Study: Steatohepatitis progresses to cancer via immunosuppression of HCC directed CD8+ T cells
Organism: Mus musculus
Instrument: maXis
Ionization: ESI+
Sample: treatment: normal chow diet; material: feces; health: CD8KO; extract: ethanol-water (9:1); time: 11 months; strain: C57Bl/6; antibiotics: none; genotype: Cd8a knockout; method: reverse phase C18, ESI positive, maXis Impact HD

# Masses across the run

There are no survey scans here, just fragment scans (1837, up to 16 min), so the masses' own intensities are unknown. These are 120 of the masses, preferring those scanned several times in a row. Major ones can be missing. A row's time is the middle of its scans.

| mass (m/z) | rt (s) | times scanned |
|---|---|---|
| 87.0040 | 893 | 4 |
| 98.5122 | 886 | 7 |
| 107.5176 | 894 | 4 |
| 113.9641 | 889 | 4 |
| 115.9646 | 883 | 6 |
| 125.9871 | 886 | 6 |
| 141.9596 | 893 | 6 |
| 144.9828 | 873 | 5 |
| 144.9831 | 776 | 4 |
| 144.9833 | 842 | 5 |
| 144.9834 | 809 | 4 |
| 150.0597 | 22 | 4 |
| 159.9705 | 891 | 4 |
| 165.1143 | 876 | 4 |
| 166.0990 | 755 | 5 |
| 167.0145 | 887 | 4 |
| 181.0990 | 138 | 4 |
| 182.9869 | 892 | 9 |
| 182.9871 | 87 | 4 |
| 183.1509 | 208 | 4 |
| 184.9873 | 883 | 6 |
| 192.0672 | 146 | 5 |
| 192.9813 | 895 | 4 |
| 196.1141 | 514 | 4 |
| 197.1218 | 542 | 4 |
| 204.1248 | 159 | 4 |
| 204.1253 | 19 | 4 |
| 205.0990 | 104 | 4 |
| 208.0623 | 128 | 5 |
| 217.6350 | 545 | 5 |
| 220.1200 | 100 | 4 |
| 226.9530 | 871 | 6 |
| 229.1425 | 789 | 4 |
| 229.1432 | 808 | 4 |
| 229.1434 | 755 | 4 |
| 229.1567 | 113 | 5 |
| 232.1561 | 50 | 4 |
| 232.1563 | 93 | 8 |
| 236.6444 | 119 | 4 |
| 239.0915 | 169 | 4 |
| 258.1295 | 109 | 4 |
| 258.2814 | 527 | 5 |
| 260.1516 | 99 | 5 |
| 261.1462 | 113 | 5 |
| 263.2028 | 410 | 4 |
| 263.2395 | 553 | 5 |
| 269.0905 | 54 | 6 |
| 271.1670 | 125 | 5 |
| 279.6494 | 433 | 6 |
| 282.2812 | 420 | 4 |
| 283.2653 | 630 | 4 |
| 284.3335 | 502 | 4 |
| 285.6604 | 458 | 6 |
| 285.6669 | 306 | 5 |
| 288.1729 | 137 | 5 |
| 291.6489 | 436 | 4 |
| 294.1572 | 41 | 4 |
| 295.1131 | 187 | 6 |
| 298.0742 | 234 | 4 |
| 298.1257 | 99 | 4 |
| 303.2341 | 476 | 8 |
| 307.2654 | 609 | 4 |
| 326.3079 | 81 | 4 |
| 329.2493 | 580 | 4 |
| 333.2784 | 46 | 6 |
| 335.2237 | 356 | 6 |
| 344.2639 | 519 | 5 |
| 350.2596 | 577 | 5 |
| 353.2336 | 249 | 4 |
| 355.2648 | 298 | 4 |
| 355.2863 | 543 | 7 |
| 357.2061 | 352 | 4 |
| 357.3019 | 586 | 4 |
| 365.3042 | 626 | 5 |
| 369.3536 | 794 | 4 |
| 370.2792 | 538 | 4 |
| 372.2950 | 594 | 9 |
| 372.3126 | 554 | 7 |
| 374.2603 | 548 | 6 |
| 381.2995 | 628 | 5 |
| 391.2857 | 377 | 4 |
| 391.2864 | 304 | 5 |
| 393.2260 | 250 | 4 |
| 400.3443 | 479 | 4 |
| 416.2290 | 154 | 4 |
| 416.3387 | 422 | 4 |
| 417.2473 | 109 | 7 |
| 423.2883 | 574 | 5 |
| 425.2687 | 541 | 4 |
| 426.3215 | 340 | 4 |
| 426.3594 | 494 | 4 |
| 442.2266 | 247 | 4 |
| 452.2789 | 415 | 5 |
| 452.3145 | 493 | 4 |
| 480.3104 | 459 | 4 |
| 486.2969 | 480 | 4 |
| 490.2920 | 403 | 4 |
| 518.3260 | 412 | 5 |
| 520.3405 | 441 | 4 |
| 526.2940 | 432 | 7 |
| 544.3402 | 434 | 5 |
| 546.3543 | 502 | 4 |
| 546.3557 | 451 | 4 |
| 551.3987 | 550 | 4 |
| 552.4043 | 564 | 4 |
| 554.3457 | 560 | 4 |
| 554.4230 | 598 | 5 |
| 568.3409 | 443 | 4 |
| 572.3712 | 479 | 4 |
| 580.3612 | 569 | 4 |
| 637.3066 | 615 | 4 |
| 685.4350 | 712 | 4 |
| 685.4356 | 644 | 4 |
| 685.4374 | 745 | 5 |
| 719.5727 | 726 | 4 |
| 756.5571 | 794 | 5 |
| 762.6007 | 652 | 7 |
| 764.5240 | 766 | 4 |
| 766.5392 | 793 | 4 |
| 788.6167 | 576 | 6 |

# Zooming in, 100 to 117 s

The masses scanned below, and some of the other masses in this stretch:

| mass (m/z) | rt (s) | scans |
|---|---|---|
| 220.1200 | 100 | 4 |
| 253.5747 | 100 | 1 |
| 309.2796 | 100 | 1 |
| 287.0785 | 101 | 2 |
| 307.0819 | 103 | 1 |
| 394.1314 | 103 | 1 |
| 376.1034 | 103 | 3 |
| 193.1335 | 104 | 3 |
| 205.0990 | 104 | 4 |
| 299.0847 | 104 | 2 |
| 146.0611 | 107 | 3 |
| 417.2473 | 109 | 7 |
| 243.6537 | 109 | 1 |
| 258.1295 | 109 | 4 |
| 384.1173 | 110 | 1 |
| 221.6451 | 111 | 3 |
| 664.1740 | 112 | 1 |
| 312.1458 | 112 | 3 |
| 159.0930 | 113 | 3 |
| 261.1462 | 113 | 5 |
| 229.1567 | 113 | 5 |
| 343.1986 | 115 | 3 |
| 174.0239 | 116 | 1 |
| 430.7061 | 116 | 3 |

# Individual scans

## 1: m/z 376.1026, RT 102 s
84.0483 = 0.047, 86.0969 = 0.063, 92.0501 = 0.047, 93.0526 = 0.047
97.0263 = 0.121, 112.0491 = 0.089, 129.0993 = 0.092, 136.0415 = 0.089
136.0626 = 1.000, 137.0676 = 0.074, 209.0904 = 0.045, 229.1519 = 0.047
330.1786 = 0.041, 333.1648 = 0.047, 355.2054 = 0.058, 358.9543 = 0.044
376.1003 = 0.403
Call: Likely formula C12H18N5O7P ([M+H]+, ion C12H19N5O7P+). This scan alone may not settle the call. Confidence 0.75.
Possible structures for C12H18N5O7P [M+H]+ (probability):
- 8% COC1C(O)C(CO)OC1(OP(C)(=O)O)n1cnc2c(N)ncnc21
- 6% COP(=O)(COC1(n2cnc3c(N)ncnc32)OCC(O)C1O)OC
- 4% CCOP(=O)(O)OC1C(CO)OC(n2cnc3c(N)ncnc32)C1O (in silico)
- 3% COP(=O)(O)COC1C(O)C(CO)OC1n1cnc2c(N)ncnc21
- 3% CCOP(=O)(O)OCC1OC(n2cnc3c(N)ncnc32)C(O)C1O
- 76% something else
Assigned peaks:
- 86.0969 = C5H12N+
- 92.0501 = C6H6N+
- 136.0415 = C7H6NO2+
- 376.1003 = precursor

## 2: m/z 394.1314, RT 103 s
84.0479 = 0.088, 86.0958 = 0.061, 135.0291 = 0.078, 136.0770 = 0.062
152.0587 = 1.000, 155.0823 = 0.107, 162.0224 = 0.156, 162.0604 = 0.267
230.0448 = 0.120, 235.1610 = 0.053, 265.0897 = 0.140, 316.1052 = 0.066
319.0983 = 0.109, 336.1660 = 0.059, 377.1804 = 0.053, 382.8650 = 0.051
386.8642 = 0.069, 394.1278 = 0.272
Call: Neutral losses: C2H5NO2 to 319.0983, C5H7NO3 to 265.0897. Small ions: 86.0958 C5H12N+. No confident formula. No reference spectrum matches.

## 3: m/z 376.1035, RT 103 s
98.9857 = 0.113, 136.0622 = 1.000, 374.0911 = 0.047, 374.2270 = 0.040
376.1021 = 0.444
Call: Likely formula C12H18N5O7P ([M+H]+, ion C12H19N5O7P+). Confidence 0.80.
Possible structures for C12H18N5O7P [M+H]+ (probability):
- 12% COC1C(O)C(CO)OC1(OP(C)(=O)O)n1cnc2c(N)ncnc21
- 8% COP(=O)(COC1(n2cnc3c(N)ncnc32)OCC(O)C1O)OC
- 5% CCOP(=O)(O)OC1C(CO)OC(n2cnc3c(N)ncnc32)C1O (in silico)
- 5% COP(=O)(O)COC1C(O)C(CO)OC1n1cnc2c(N)ncnc21
- 4% CCOP(=O)(O)OCC1OC(n2cnc3c(N)ncnc32)C(O)C1O
- 66% something else

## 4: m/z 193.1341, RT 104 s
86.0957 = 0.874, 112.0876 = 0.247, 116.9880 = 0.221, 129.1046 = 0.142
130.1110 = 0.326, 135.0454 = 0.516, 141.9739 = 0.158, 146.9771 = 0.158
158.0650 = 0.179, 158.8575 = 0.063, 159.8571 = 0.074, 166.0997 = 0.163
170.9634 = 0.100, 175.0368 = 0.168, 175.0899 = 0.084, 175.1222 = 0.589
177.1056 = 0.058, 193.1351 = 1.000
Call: Ion formula probably C11H17N2O+. This scan alone may not settle the call. Confidence 0.70.
Assigned peaks:
- 86.0957 = C5H12N+
- 129.1046 = C6H13N2O+ (loss of C5H4)
- 175.1222 = C11H15N2+ (loss of H2O)
- 193.1351 = precursor

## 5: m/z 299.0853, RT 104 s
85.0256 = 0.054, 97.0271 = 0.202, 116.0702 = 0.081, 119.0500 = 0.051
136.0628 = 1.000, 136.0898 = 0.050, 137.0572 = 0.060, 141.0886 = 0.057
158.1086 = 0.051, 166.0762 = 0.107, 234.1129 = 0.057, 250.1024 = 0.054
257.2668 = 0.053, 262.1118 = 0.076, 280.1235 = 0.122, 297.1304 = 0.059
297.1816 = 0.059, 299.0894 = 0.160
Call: Small ions: 116.0702 C5H10NO2+. Formula candidates: C10H16N2NaO7+, score 0.22. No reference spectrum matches.

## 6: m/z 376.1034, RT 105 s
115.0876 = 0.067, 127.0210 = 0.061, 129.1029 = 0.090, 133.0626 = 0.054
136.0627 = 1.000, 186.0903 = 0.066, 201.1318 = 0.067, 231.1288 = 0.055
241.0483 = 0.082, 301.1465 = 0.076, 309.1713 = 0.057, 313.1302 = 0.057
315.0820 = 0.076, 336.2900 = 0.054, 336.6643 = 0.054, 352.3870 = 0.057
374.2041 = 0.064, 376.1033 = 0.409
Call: Likely formula C12H18N5O7P ([M+H]+, ion C12H19N5O7P+). This scan alone may not settle the call. Confidence 0.75.
Possible structures for C12H18N5O7P [M+H]+ (probability):
- 8% COC1C(O)C(CO)OC1(OP(C)(=O)O)n1cnc2c(N)ncnc21
- 6% COP(=O)(COC1(n2cnc3c(N)ncnc32)OCC(O)C1O)OC
- 4% CCOP(=O)(O)OC1C(CO)OC(n2cnc3c(N)ncnc32)C1O (in silico)
- 3% COP(=O)(O)COC1C(O)C(CO)OC1n1cnc2c(N)ncnc21
- 3% CCOP(=O)(O)OCC1OC(n2cnc3c(N)ncnc32)C(O)C1O
- 76% something else
Assigned peaks:
- 115.0876 = C5H11N2O+
- 129.1029 = C6H13N2O+
- 376.1033 = precursor

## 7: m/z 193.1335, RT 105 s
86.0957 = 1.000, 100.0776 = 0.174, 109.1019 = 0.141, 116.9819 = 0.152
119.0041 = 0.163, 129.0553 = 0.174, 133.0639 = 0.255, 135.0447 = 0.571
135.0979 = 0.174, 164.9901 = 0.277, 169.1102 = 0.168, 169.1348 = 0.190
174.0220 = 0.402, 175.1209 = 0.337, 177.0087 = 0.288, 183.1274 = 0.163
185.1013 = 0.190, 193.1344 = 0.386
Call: Ion formula probably C11H17N2O+. This scan alone may not settle the call. Some main peaks are unassigned, so the spectrum may be mixed.

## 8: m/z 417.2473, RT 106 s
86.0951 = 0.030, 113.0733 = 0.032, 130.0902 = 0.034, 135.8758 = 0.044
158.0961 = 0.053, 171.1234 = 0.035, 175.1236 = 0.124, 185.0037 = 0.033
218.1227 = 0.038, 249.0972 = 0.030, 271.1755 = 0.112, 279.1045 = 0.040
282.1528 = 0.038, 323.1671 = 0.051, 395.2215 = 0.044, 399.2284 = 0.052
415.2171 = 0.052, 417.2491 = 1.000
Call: Ion formula probably C17H33N6O6+. This scan alone may not settle the call. Confidence 0.69.
Assigned peaks:
- 86.0951 = C5H12N+
- 113.0733 = C5H9N2O+
- 158.0961 = C11H12N+
- 171.1234 = C7H15N4O+
- 175.1236 = C11H15N2+
- 249.0972 = C6H13N6O5+
- 279.1045 = C7H15N6O6+
- 323.1671 = C10H23N6O6+ (loss of C7H10)
- 417.2491 = precursor

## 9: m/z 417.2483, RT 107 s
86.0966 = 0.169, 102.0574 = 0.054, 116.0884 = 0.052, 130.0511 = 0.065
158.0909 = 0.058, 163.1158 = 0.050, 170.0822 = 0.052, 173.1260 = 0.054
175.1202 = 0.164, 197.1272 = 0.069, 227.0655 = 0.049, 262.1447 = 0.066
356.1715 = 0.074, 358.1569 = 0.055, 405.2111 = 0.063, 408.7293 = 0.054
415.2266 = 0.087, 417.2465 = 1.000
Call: Ion formula probably C17H33N6O6+. This scan alone may not settle the call. Confidence 0.73.
Assigned peaks:
- 86.0966 = C5H12N+
- 102.0574 = C4H8NO2+
- 130.0511 = C5H8NO3+
- 170.0822 = C8H12NO3+
- 175.1202 = C6H15N4O2+
- 227.0655 = C9H11N2O5+
- 417.2465 = precursor

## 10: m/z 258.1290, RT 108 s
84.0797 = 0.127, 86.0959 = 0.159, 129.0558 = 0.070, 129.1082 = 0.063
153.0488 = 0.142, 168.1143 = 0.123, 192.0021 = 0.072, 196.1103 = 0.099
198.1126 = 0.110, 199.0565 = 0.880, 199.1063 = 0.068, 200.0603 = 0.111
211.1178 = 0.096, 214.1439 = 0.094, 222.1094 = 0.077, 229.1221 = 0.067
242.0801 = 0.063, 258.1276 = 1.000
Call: Neutral losses: C3H9N to 199.0565. Small ions: 86.0959 C5H12N+, 84.0797 C5H10N+. No confident formula. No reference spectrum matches.

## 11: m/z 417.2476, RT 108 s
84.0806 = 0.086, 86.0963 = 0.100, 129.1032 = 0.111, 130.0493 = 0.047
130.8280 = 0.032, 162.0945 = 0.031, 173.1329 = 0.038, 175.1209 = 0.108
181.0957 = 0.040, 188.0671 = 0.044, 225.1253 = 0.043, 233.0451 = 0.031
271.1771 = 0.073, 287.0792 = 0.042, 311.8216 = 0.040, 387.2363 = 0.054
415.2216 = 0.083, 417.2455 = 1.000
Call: Ion formula probably C17H33N6O6+. This scan alone may not settle the call. Confidence 0.74.
Assigned peaks:
- 84.0806 = C5H10N+
- 86.0963 = C5H12N+
- 129.1032 = C6H13N2O+
- 173.1329 = C13H17+
- 175.1209 = C6H15N4O2+
- 188.0671 = C6H10N3O4+
- 225.1253 = C11H17N2O3+
- 387.2363 = C16H31N6O5+ (loss of CH2O)
- 417.2455 = precursor

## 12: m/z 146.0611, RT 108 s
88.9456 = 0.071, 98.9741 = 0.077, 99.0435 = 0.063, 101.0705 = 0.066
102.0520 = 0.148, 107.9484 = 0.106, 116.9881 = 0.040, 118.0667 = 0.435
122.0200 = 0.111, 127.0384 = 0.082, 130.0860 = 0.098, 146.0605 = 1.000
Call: Ion formula probably C9H8NO+. This scan alone may not settle the call.

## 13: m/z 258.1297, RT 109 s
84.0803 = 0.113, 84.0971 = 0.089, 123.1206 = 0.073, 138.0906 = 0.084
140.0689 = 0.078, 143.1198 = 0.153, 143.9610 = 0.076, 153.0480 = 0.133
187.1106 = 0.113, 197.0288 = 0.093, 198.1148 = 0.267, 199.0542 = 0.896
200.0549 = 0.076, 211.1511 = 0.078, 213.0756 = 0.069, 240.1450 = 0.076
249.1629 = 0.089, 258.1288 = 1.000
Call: Neutral losses: C3H9N to 199.0542. Small ions: 84.0803 C5H10N+. No confident formula. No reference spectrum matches.

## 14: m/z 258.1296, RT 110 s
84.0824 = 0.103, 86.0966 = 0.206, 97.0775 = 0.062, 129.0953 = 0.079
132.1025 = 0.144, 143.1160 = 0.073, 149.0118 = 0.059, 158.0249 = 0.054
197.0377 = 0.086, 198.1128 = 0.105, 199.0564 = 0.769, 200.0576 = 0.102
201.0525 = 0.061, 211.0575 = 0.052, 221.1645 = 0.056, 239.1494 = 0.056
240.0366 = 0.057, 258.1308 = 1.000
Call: Neutral losses: C3H9N to 199.0564. Small ions: 97.0775 C5H9N2+, 86.0966 C5H12N+, 84.0824 C5H10N+. No confident formula. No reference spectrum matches.

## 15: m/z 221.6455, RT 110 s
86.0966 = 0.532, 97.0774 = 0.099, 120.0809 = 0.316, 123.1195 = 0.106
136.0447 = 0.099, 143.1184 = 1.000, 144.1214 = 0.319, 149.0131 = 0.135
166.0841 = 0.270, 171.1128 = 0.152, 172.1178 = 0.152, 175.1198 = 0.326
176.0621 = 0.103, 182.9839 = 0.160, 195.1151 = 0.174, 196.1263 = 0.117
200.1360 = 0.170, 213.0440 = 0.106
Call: No confident formula. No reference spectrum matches.

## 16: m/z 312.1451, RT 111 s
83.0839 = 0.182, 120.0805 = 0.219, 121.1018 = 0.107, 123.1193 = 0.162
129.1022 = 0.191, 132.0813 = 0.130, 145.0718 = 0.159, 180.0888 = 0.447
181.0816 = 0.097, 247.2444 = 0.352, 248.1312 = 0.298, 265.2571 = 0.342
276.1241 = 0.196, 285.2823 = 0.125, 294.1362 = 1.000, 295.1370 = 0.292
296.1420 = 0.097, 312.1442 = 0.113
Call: Neutral losses: H2O to 294.1362, 2 H2O to 276.1241, CH2O2 + H2O to 248.1312, C6H12O6 to 132.0813. Small ions: 123.1193 C9H15+. No confident formula. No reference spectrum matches.

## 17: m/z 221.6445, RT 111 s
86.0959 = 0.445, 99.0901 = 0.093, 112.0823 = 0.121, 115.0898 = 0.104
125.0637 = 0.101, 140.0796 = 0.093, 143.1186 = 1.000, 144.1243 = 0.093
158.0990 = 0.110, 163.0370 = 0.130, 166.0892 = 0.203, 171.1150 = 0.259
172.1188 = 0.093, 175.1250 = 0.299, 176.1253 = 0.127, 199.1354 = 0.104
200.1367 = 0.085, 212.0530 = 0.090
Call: No confident formula. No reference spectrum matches.

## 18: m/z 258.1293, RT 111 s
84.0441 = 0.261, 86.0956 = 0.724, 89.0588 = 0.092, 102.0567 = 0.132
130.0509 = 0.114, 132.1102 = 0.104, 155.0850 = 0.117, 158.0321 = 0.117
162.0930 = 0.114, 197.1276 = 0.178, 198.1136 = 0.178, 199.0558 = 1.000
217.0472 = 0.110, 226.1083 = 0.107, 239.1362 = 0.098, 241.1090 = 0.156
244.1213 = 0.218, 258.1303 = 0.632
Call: Neutral losses: C3H9N to 199.0558. Small ions: 102.0567 C4H8NO2+, 89.0588 C4H9O2+, 86.0956 C5H12N+. No confident formula. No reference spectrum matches.

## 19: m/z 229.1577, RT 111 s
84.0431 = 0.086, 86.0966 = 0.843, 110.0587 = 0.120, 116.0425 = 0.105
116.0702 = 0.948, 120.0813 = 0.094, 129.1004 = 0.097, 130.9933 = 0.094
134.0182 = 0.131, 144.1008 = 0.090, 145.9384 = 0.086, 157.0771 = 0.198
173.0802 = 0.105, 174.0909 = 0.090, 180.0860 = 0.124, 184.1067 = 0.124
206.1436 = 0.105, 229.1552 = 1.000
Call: Ion formula probably C11H21N2O3+. Confidence 0.55.
Possible structures for C11H20N2O3 [M+H]+ (probability):
- 20% H-Ile-Pro-OH, CCC(C)C(N)C(=O)N1CCCC1C(=O)O
- 8% Leucylproline, CC(C)CC(N)C(=O)N1CCCC1C(=O)O
- 72% something else
Assigned peaks:
- 84.0431 = C4H6NO+
- 86.0966 = C5H12N+
- 110.0587 = C6H8NO+
- 116.0702 = C5H10NO2+
- 120.0813 = C8H10N+
- 144.1008 = C7H14NO2+ (loss of C4H7NO)
- 229.1552 = precursor

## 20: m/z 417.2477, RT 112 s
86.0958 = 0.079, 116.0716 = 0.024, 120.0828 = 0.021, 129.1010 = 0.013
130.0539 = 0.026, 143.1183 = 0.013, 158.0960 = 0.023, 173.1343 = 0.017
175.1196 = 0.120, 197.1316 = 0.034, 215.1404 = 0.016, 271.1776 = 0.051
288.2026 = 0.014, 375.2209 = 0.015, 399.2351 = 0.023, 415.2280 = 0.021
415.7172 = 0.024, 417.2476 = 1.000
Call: Ion formula probably C17H33N6O6+. Confidence 0.56.
Possible structures for C17H32N6O6 [M+H]+ (probability):
- 19% glutamylisoleucylarginine, CCC(C)C(NC(=O)C(N)CCC(=O)O)C(=O)NC(CCCN=C(N)N)C(=O)O
- 11% CC(C)CC(NC(=O)CCC(N)C(=O)O)C(=O)NC(CCCN=C(N)N)C(=O)O
- 4% glutamylleucylarginine, CC(C)CC(NC(=O)C(N)CCC(=O)O)C(=O)NC(CCCN=C(N)N)C(=O)O
- 3% leucylglutamylarginine, CC(C)CC(N)C(=O)NC(CCC(=O)O)C(=O)NC(CCCN=C(N)N)C(=O)O
- 63% something else
Assigned peaks:
- 86.0958 = C5H12N+
- 116.0716 = C5H10NO2+
- 120.0828 = C8H10N+
- 143.1183 = C7H15N2O+
- 158.0960 = C11H12N+
- 173.1343 = C13H17+
- 175.1196 = C6H15N4O2+
- 215.1404 = C10H19N2O3+
- 271.1776 = C12H23N4O3+
- 288.2026 = C12H26N5O3+
- 399.2351 = C17H31N6O5+ (loss of H2O)
- 417.2476 = precursor

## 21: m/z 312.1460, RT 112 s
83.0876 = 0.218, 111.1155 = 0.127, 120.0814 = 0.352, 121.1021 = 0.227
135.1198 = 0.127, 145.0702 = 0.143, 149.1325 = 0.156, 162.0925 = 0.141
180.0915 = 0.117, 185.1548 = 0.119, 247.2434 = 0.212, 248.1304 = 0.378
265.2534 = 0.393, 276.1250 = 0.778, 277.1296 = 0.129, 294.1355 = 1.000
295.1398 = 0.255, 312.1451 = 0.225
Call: Ion formula probably C15H22NO6+. Confidence 0.55.
Assigned peaks:
- 83.0876 = C6H11+
- 111.1155 = C8H15+
- 120.0814 = C8H10N+
- 121.1021 = C9H13+
- 149.1325 = C11H17+
- 162.0925 = C10H12NO+
- 248.1304 = C14H18NO3+ (loss of CH2O2 + H2O)
- 276.1250 = C15H18NO4+ (loss of 2 H2O)
- 294.1355 = C15H20NO5+ (loss of H2O)
- 312.1451 = precursor

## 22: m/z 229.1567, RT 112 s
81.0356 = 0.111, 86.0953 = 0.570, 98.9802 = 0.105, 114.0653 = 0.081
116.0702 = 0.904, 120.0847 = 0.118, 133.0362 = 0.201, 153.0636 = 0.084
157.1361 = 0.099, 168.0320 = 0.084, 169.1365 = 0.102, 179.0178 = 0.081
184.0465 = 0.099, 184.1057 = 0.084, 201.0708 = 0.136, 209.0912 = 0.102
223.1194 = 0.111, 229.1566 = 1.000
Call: Ion formula probably C11H21N2O3+. Confidence 0.55.
Possible structures for C11H20N2O3 [M+H]+ (probability):
- 14% H-Ile-Pro-OH, CCC(C)C(N)C(=O)N1CCCC1C(=O)O
- 4% Leucylproline, CC(C)CC(N)C(=O)N1CCCC1C(=O)O
- 82% something else
Assigned peaks:
- 81.0356 = C5H5O+
- 86.0953 = C5H12N+
- 116.0702 = C5H10NO2+
- 157.1361 = C8H17N2O+ (loss of C3H4O2)
- 229.1566 = precursor

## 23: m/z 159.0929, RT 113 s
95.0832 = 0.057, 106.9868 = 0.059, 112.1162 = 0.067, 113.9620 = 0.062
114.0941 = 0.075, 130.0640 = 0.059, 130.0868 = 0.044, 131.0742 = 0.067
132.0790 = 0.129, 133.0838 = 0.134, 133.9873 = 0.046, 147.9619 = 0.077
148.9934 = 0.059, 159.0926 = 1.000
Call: Ion formula probably C10H11N2+. This scan alone may not settle the call.

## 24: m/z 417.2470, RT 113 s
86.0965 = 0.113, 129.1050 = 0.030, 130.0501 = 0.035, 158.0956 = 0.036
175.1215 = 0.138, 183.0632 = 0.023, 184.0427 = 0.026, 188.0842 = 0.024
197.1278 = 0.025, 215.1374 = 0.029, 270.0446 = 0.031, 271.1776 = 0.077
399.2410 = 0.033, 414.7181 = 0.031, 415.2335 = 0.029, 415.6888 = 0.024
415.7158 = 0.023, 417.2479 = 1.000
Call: Ion formula probably C17H33N6O6+. Confidence 0.56.
Possible structures for C17H32N6O6 [M+H]+ (probability):
- 21% glutamylisoleucylarginine, CCC(C)C(NC(=O)C(N)CCC(=O)O)C(=O)NC(CCCN=C(N)N)C(=O)O
- 13% CC(C)CC(NC(=O)CCC(N)C(=O)O)C(=O)NC(CCCN=C(N)N)C(=O)O
- 3% glutamylleucylarginine, CC(C)CC(NC(=O)C(N)CCC(=O)O)C(=O)NC(CCCN=C(N)N)C(=O)O
- 63% something else
Assigned peaks:
- 86.0965 = C5H12N+
- 130.0501 = C5H8NO3+
- 158.0956 = C11H12N+
- 271.1776 = C12H23N4O3+
- 399.2410 = C17H31N6O5+ (loss of H2O)
- 417.2479 = precursor

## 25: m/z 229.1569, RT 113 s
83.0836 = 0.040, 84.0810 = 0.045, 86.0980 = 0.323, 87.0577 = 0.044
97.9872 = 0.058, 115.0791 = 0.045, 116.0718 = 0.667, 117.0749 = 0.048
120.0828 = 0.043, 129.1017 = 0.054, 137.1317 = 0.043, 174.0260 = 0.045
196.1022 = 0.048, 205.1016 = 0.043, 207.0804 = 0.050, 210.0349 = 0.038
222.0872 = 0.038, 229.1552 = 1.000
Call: Likely formula C11H20N2O3 ([M+H]+, ion C11H21N2O3+). Confidence 0.83. Likely class: Carboxylic acids and derivatives.
Possible structures for C11H20N2O3 [M+H]+ (probability):
- 10% H-Ile-Pro-OH, CCC(C)C(N)C(=O)N1CCCC1C(=O)O
- 8% Leucylproline, CC(C)CC(N)C(=O)N1CCCC1C(=O)O
- 82% something else
Assigned peaks:
- 84.0810 = C5H10N+
- 86.0980 = C5H12N+
- 97.9872 = C3NO3+
- 116.0718 = C5H10NO2+
- 120.0828 = C8H10N+
- 129.1017 = C6H13N2O+
- 137.1317 = C10H17+ (loss of CH4N2O3)
- 229.1552 = precursor

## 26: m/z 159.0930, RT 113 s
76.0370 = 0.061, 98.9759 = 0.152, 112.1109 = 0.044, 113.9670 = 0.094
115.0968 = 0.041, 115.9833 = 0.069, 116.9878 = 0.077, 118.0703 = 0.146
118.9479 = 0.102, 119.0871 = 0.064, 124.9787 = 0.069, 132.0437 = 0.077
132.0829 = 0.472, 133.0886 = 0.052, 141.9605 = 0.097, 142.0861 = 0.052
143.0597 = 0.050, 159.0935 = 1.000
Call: Composition C10H11N2+; not identified further. This scan alone may not settle the call.

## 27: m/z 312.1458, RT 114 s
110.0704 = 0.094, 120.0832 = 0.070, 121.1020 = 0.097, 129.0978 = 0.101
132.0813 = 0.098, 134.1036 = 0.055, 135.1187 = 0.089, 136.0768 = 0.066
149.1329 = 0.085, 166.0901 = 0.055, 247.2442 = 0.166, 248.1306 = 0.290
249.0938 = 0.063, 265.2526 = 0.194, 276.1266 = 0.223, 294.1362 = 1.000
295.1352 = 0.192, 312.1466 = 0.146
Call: Ion formula probably C15H22NO6+. Confidence 0.53.
Assigned peaks:
- 120.0832 = C8H10N+
- 121.1020 = C9H13+
- 132.0813 = C9H10N+
- 135.1187 = C10H15+
- 136.0768 = C8H10NO+
- 149.1329 = C11H17+
- 248.1306 = C14H18NO3+ (loss of CH2O2 + H2O)
- 276.1266 = C15H18NO4+ (loss of 2 H2O)
- 294.1362 = C15H20NO5+ (loss of H2O)
- 312.1466 = precursor

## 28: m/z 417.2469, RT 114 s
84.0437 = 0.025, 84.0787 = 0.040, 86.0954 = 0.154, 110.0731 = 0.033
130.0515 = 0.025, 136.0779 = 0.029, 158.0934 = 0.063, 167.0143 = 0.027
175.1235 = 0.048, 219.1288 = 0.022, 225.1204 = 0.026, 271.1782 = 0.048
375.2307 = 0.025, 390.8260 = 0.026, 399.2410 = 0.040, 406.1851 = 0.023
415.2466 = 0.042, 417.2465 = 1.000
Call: Likely formula C17H32N6O6 ([M+H]+, ion C17H33N6O6+). This scan alone may not settle the call. Confidence 0.73.
Assigned peaks:
- 86.0954 = C5H12N+
- 130.0515 = C5H8NO3+
- 136.0779 = C8H10NO+
- 158.0934 = C6H12N3O2+
- 175.1235 = C11H15N2+
- 225.1204 = C6H17N4O5+
- 271.1782 = C12H23N4O3+
- 399.2410 = C17H31N6O5+ (loss of H2O)
- 417.2465 = precursor

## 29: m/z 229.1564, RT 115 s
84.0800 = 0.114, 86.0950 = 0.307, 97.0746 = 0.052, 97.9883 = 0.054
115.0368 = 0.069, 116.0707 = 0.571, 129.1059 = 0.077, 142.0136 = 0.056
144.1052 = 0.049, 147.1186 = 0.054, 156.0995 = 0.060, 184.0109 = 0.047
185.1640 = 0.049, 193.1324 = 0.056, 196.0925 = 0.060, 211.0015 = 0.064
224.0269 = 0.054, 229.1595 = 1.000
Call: Small ions: 116.0707 C5H10NO2+, 84.0800 C5H10N+. Formula candidates: C11H21N2O3+, score 0.37. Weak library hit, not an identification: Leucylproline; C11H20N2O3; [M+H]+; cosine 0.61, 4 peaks.

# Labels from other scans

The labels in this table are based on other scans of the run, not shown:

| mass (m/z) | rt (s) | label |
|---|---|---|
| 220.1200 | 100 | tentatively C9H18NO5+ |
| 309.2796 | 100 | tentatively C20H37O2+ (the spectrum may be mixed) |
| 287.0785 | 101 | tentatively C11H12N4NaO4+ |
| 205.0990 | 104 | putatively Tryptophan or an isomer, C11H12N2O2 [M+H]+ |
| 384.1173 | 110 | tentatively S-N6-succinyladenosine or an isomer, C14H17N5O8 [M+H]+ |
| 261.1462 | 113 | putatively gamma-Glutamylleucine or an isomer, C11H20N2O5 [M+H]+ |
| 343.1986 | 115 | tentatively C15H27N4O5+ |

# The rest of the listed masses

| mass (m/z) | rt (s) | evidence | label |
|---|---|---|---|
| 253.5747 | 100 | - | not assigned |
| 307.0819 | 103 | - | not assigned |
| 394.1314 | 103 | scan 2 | not assigned |
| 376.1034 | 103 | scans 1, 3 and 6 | probably C12H18N5O7P [M+H]+ |
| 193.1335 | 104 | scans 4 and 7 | tentatively C11H17N2O+ |
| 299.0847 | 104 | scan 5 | not assigned |
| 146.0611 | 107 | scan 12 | tentatively C9H8NO+ |
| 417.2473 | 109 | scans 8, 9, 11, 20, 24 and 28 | probably C17H32N6O6 [M+H]+ |
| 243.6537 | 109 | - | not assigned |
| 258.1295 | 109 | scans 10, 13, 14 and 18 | not assigned |
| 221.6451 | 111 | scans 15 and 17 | not assigned |
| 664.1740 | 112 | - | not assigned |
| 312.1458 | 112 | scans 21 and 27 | tentatively C15H22NO6+ |
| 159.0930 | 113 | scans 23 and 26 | tentatively C10H11N2+ |
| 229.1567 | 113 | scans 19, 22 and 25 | probably C11H20N2O3 [M+H]+ |
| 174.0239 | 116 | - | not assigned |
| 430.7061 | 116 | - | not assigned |